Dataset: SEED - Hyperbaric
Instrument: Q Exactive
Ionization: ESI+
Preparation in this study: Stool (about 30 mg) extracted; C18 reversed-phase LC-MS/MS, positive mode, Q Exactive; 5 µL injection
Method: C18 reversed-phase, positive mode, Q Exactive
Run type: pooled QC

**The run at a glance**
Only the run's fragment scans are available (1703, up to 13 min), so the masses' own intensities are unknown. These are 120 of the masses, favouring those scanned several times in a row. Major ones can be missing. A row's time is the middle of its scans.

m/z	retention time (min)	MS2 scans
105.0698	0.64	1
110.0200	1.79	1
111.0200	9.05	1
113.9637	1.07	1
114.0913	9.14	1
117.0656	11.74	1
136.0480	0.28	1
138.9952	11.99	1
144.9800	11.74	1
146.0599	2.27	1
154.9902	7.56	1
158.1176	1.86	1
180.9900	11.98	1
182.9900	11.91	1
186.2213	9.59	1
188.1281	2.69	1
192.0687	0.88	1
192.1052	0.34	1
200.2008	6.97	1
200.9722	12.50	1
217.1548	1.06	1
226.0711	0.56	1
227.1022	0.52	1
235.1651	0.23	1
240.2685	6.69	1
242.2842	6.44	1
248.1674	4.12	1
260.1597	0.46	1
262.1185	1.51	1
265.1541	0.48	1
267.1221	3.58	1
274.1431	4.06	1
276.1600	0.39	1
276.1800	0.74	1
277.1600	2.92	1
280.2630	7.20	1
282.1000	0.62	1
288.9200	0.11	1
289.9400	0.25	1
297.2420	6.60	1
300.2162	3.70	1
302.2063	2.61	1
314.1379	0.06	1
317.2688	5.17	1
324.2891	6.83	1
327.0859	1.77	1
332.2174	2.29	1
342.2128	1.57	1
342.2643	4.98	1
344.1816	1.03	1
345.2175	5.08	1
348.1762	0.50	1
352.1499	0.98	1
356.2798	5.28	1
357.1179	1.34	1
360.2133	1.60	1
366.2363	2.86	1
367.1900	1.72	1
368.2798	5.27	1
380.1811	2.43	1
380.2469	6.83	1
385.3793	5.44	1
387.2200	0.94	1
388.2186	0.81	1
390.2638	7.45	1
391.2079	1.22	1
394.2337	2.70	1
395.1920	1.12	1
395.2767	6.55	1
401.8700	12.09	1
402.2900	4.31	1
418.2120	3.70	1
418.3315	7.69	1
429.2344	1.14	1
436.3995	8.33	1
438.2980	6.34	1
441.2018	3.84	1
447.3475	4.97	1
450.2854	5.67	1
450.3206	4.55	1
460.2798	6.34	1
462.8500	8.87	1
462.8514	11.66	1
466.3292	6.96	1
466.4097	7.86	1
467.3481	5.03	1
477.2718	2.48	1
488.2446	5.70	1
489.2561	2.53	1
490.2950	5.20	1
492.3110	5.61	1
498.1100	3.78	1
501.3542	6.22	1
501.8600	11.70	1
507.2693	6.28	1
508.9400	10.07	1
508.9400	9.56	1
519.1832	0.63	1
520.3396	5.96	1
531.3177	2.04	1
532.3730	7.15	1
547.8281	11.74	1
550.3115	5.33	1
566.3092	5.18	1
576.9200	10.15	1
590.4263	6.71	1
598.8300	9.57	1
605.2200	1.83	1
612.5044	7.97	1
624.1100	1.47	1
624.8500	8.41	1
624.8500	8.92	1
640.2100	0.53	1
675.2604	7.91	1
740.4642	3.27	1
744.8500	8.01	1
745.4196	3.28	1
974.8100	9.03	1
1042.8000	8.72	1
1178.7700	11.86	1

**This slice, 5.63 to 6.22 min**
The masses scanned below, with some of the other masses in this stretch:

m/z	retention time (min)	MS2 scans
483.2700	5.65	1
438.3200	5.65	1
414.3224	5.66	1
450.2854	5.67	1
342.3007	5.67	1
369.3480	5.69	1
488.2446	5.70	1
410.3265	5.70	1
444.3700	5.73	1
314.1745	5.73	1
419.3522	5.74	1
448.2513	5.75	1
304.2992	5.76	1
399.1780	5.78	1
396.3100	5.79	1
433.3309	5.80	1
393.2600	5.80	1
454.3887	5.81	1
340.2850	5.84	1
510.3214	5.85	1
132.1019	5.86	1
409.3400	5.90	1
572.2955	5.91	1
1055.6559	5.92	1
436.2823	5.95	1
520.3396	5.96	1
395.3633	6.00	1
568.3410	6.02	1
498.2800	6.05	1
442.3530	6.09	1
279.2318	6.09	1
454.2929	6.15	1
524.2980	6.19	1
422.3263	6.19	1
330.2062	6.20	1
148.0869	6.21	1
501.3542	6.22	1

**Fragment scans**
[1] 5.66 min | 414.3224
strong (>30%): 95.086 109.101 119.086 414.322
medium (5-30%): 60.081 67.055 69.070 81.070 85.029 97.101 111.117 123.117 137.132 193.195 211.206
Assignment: The ion is C23H44NO5+. (p = 1.00).
Assigned peaks: 60.081 C3H10N+; 67.055 C5H7+; 69.070 C5H9+; 81.070 C6H9+; 85.029 C4H5O2+; 95.086 C7H11+; 97.101 C7H13+; 109.101 C8H13+; 111.117 C8H15+; 119.086 C9H11+; 123.117 C9H15+; 137.132 C10H17+; 193.195 C14H25+; 211.206 C14H27O+; 414.322 C23H44NO5+ precursor

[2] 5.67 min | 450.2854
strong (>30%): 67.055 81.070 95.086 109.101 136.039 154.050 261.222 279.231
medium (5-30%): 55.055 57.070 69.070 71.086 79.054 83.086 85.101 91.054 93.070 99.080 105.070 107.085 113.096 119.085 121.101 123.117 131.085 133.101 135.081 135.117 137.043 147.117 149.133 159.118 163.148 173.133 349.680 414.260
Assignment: Likely formula C25H39NO6 ([M+H]+, ion C25H40NO6+). (p = 0.98).
Assigned peaks: 55.055 C4H7+; 57.070 C4H9+; 67.055 C5H7+; 69.070 C5H9+; 71.086 C5H11+; 79.054 C6H7+; 81.070 C6H9+; 83.086 C6H11+; 85.101 C6H13+; 91.054 C7H7+; 93.070 C7H9+; 95.086 C7H11+; 99.080 C6H11O+; 105.070 C8H9+; 107.085 C8H11+; 109.101 C8H13+; 113.096 C7H13O+; 119.085 C9H11+; 121.101 C9H13+; 123.117 C9H15+; 131.085 C10H11+; 133.101 C10H13+; 135.081 C9H11O+; 135.117 C10H15+; 136.039 C7H6NO2+; 147.117 C11H15+; 149.133 C11H17+; 154.050 C7H8NO3+; 163.148 C12H19+; 173.133 C13H17+; 261.222 C18H29O+; 279.231 C18H31O2+

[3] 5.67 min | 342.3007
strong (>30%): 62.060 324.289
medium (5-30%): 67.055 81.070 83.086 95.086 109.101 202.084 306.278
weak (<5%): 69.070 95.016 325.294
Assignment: Likely formula C20H39NO3 ([M+H]+, ion C20H40NO3+). (p = 0.95). Likely class: Organonitrogen compounds.
Assigned peaks: 62.060 C2H8NO+; 67.055 C5H7+; 69.070 C5H9+; 81.070 C6H9+; 83.086 C6H11+; 95.086 C7H11+; 109.101 C8H13+; 306.278 C20H36NO+ (2 H2O lost); 324.289 C20H38NO2+ (H2O lost)

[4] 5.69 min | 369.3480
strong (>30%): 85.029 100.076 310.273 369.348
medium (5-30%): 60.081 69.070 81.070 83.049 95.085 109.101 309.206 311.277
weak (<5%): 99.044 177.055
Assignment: The ion is C22H45N2O2+. (p = 0.93).
Assigned peaks: 60.081 C3H10N+; 69.070 C5H9+; 81.070 C6H9+; 83.049 C5H7O+; 85.029 C4H5O2+; 95.085 C7H11+; 99.044 C5H7O2+; 100.076 C5H10NO+; 109.101 C8H13+; 310.273 C19H36NO2+ (C3H9N lost); 369.348 C22H45N2O2+ precursor

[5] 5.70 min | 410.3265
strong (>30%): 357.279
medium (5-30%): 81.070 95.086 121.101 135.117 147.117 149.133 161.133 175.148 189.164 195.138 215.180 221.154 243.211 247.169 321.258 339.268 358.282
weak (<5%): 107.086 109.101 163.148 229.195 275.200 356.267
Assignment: ChenoDeoxyCholic acid, CC(CCC(=O)O)C1CCC2C3C(O)CC4CC(O)CCC4(C)C3CCC12C or a close isomer (C24H40O4, [M+NH4]+). (p = 0.91). Likely class: Steroids and steroid derivatives.
Assigned peaks: 81.070 C6H9+; 95.086 C7H11+; 107.086 C8H11+; 109.101 C8H13+; 121.101 C9H13+; 135.117 C10H15+; 147.117 C11H15+; 149.133 C11H17+; 161.133 C12H17+; 163.148 C12H19+; 175.148 C13H19+; 189.164 C14H21+; 195.138 C12H19O2+; 215.180 C16H23+; 221.154 C14H21O2+; 321.258 C24H33+; 339.268 C24H35O+; 357.279 C24H37O2+ (2 H2O + NH3 lost)

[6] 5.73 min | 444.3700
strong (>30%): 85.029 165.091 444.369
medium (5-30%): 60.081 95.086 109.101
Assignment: [M+H]+ of CAR 18:0;O, C25H49NO5 (rule-based lipid annotation).
Assigned peaks: 60.081 C3H10N+; 85.029 C4H5O2+; 95.086 C7H11+; 109.101 C8H13+; 165.091 C10H13O2+; 444.369 C25H50NO5+ precursor

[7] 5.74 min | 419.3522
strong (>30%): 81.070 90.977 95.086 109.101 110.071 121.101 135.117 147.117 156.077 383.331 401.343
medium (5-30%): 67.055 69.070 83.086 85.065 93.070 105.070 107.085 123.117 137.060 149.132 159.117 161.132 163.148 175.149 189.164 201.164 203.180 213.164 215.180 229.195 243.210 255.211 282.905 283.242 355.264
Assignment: The ion is C27H47O3+. (p = 0.96).
Assigned peaks: 67.055 C5H7+; 69.070 C5H9+; 81.070 C6H9+; 83.086 C6H11+; 85.065 C5H9O+; 93.070 C7H9+; 95.086 C7H11+; 105.070 C8H9+; 107.085 C8H11+; 109.101 C8H13+; 121.101 C9H13+; 123.117 C9H15+; 135.117 C10H15+; 137.060 C8H9O2+; 147.117 C11H15+; 149.132 C11H17+; 159.117 C12H15+; 161.132 C12H17+; 163.148 C12H19+; 175.149 C13H19+; 189.164 C14H21+; 201.164 C15H21+; 203.180 C15H23+; 213.164 C16H21+; 215.180 C16H23+; 229.195 C17H25+; 243.210 C18H27+; 383.331 C27H43O+ (2 H2O lost); 401.343 C27H45O2+ (H2O lost)

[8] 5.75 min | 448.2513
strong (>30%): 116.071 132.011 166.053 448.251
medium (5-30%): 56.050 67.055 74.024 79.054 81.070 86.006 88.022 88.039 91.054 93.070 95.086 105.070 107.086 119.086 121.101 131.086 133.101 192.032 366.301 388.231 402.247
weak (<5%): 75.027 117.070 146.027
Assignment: C25H38NO4S+ fits the precursor's mass; [M+H]+ of C25H37NO4S. Structure not assigned.
Assigned peaks: 56.050 C3H6N+; 67.055 C5H7+; 74.024 C2H4NO2+; 79.054 C6H7+; 81.070 C6H9+; 86.006 C3H4NS+; 88.022 C3H6NS+; 88.039 C3H6NO2+; 91.054 C7H7+; 93.070 C7H9+; 95.086 C7H11+; 105.070 C8H9+; 107.086 C8H11+; 116.071 C5H10NO2+; 117.070 C9H9+; 119.086 C9H11+; 121.101 C9H13+; 131.086 C10H11+; 132.011 C4H6NO2S+; 133.101 C10H13+; 146.027 C5H8NO2S+; 166.053 C5H12NO3S+; 192.032 C6H10NO4S+; 388.231 C23H34NO2S+ (C2H4O2 lost); 402.247 C24H36NO2S+ (CH2O2 lost); 448.251 C25H38NO4S+ precursor

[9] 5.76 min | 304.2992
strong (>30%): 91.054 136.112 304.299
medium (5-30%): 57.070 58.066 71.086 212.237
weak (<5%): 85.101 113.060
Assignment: Likely formula C21H38N ([M]+, ion C21H38N+). (p = 0.87). Likely class: Benzene and substituted derivatives.
Assigned peaks: 57.070 C4H9+; 58.066 C3H8N+; 71.086 C5H11+; 85.101 C6H13+; 91.054 C7H7+; 136.112 C9H14N+; 212.237 C14H30N+ (C7H8 lost); 304.299 C21H38N+ precursor

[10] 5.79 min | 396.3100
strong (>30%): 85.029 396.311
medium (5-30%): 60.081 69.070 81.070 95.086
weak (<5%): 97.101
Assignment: Level 3: CAR 16:2 | C23H41NO4 | [M+H]+.
Assigned peaks: 60.081 C3H10N+; 69.070 C5H9+; 81.070 C6H9+; 85.029 C4H5O2+; 95.086 C7H11+; 97.101 C7H13+; 396.311 C23H42NO4+ precursor

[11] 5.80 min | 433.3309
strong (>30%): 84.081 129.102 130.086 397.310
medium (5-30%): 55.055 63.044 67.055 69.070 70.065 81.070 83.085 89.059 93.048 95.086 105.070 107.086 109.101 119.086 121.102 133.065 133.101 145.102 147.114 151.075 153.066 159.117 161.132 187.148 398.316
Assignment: Precursor loses 2 H2O to 397.310. Fragments with one fitting formula: 161.132 C12H17+, 159.117 C12H15+, 153.066 C7H9N2O2+, 133.101 C10H13+, 130.086 C6H12NO2+, 129.102 C6H13N2O+, 119.086 C9H11+, 109.101 C8H13+, 107.086 C8H11+, 105.070 C8H9+, 95.086 C7H11+, 89.059 C4H9O2+, 84.081 C5H10N+, 83.085 C6H11+, 81.070 C6H9+, 70.065 C4H8N+, 69.070 C5H9+, 67.055 C5H7+, 63.044 C2H7O2+, 55.055 C4H7+.

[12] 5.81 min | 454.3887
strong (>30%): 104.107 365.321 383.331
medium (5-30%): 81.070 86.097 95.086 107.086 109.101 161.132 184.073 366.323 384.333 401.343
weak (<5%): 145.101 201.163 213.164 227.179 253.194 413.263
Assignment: The ion is C27H52NO4+. (p = 0.99). Likely class: Steroids and steroid derivatives.
Assigned peaks: 81.070 C6H9+; 95.086 C7H11+; 107.086 C8H11+; 109.101 C8H13+; 145.101 C11H13+; 161.132 C12H17+; 201.163 C15H21+; 213.164 C16H21+; 227.179 C17H23+; 365.321 C27H41+; 383.331 C27H43O+; 401.343 C27H45O2+ (2 H2O + NH3 lost)

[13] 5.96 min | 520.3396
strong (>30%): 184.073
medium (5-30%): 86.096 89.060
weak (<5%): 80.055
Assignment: Probably LPC 18:2, C26H50NO7P, as [M+H]+. (p = 0.73).
Assigned peaks: 86.096 C5H12N+; 184.073 C5H15NO4P+

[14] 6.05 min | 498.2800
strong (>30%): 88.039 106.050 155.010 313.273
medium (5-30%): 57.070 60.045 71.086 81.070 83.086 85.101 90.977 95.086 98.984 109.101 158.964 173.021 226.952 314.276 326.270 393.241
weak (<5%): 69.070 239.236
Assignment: A weak lead: LPS 16:0, C22H44NO9P, [M+H]+. (p = 0.60).
Assigned peaks: 57.070 C4H9+; 60.045 C2H6NO+; 69.070 C5H9+; 71.086 C5H11+; 81.070 C6H9+; 83.086 C6H11+; 85.101 C6H13+; 88.039 C3H6NO2+; 95.086 C7H11+; 98.984 H4O4P+; 106.050 C3H8NO3+; 109.101 C8H13+; 155.010 C3H8O5P+; 173.021 C3H10O6P+; 239.236 C16H31O+; 313.273 C19H37O3+; 326.270 C19H36NO3+; 393.241 C19H38O6P+

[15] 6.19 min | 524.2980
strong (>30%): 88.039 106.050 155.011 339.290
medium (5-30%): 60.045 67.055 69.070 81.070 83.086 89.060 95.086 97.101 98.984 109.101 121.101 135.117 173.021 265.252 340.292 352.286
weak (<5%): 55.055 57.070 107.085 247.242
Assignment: [M+H]+ of C24H46NO9P. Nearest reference: LPS 18:1; the fit is partial. Belongs to lysophosphatidylserine.
Assigned peaks: 81.070 C6H9+; 88.039 C3H6NO2+; 98.984 H4O4P+; 106.050 C3H8NO3+; 109.101 C8H13+; 121.101 C9H13+; 155.011 C3H8O5P+; 173.021 C3H10O6P+; 265.252 C18H33O+; 339.290 C21H39O3+; 352.286 C21H38NO3+

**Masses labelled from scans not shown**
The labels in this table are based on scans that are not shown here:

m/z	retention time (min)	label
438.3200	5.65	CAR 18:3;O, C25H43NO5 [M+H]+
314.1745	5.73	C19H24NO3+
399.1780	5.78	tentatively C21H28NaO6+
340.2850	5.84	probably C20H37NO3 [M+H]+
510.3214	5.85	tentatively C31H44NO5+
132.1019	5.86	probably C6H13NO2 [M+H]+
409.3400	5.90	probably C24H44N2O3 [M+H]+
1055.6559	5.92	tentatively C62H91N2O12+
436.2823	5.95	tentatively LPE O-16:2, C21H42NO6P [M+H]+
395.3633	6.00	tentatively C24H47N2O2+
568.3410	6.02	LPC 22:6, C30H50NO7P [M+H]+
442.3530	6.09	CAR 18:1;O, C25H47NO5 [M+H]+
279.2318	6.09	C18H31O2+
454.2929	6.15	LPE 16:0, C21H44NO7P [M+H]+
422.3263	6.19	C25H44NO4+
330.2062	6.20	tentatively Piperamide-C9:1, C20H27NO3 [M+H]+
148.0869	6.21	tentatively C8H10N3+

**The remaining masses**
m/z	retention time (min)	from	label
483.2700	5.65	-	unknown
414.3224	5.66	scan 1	C23H44NO5+
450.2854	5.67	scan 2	probably C25H39NO6 [M+H]+
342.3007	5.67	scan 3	probably C20H39NO3 [M+H]+
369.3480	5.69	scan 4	C22H45N2O2+
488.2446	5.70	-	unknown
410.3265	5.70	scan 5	ChenoDeoxyCholic acid or an isomer, C24H40O4 [M+NH4]+
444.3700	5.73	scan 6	CAR 18:0;O, C25H49NO5 [M+H]+
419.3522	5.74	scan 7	C27H47O3+
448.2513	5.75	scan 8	probably C25H37NO4S [M+H]+
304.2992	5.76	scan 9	probably C21H38N [M]+
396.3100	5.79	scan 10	CAR 16:2, C23H41NO4 [M+H]+
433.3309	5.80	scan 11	unknown
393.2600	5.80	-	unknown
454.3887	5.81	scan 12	C27H52NO4+
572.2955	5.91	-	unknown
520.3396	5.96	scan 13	likely LPC 18:2, C26H50NO7P [M+H]+
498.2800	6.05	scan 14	tentatively LPS 16:0, C22H44NO9P [M+H]+
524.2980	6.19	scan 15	tentatively LPS 18:1 or an isomer, C24H46NO9P [M+H]+
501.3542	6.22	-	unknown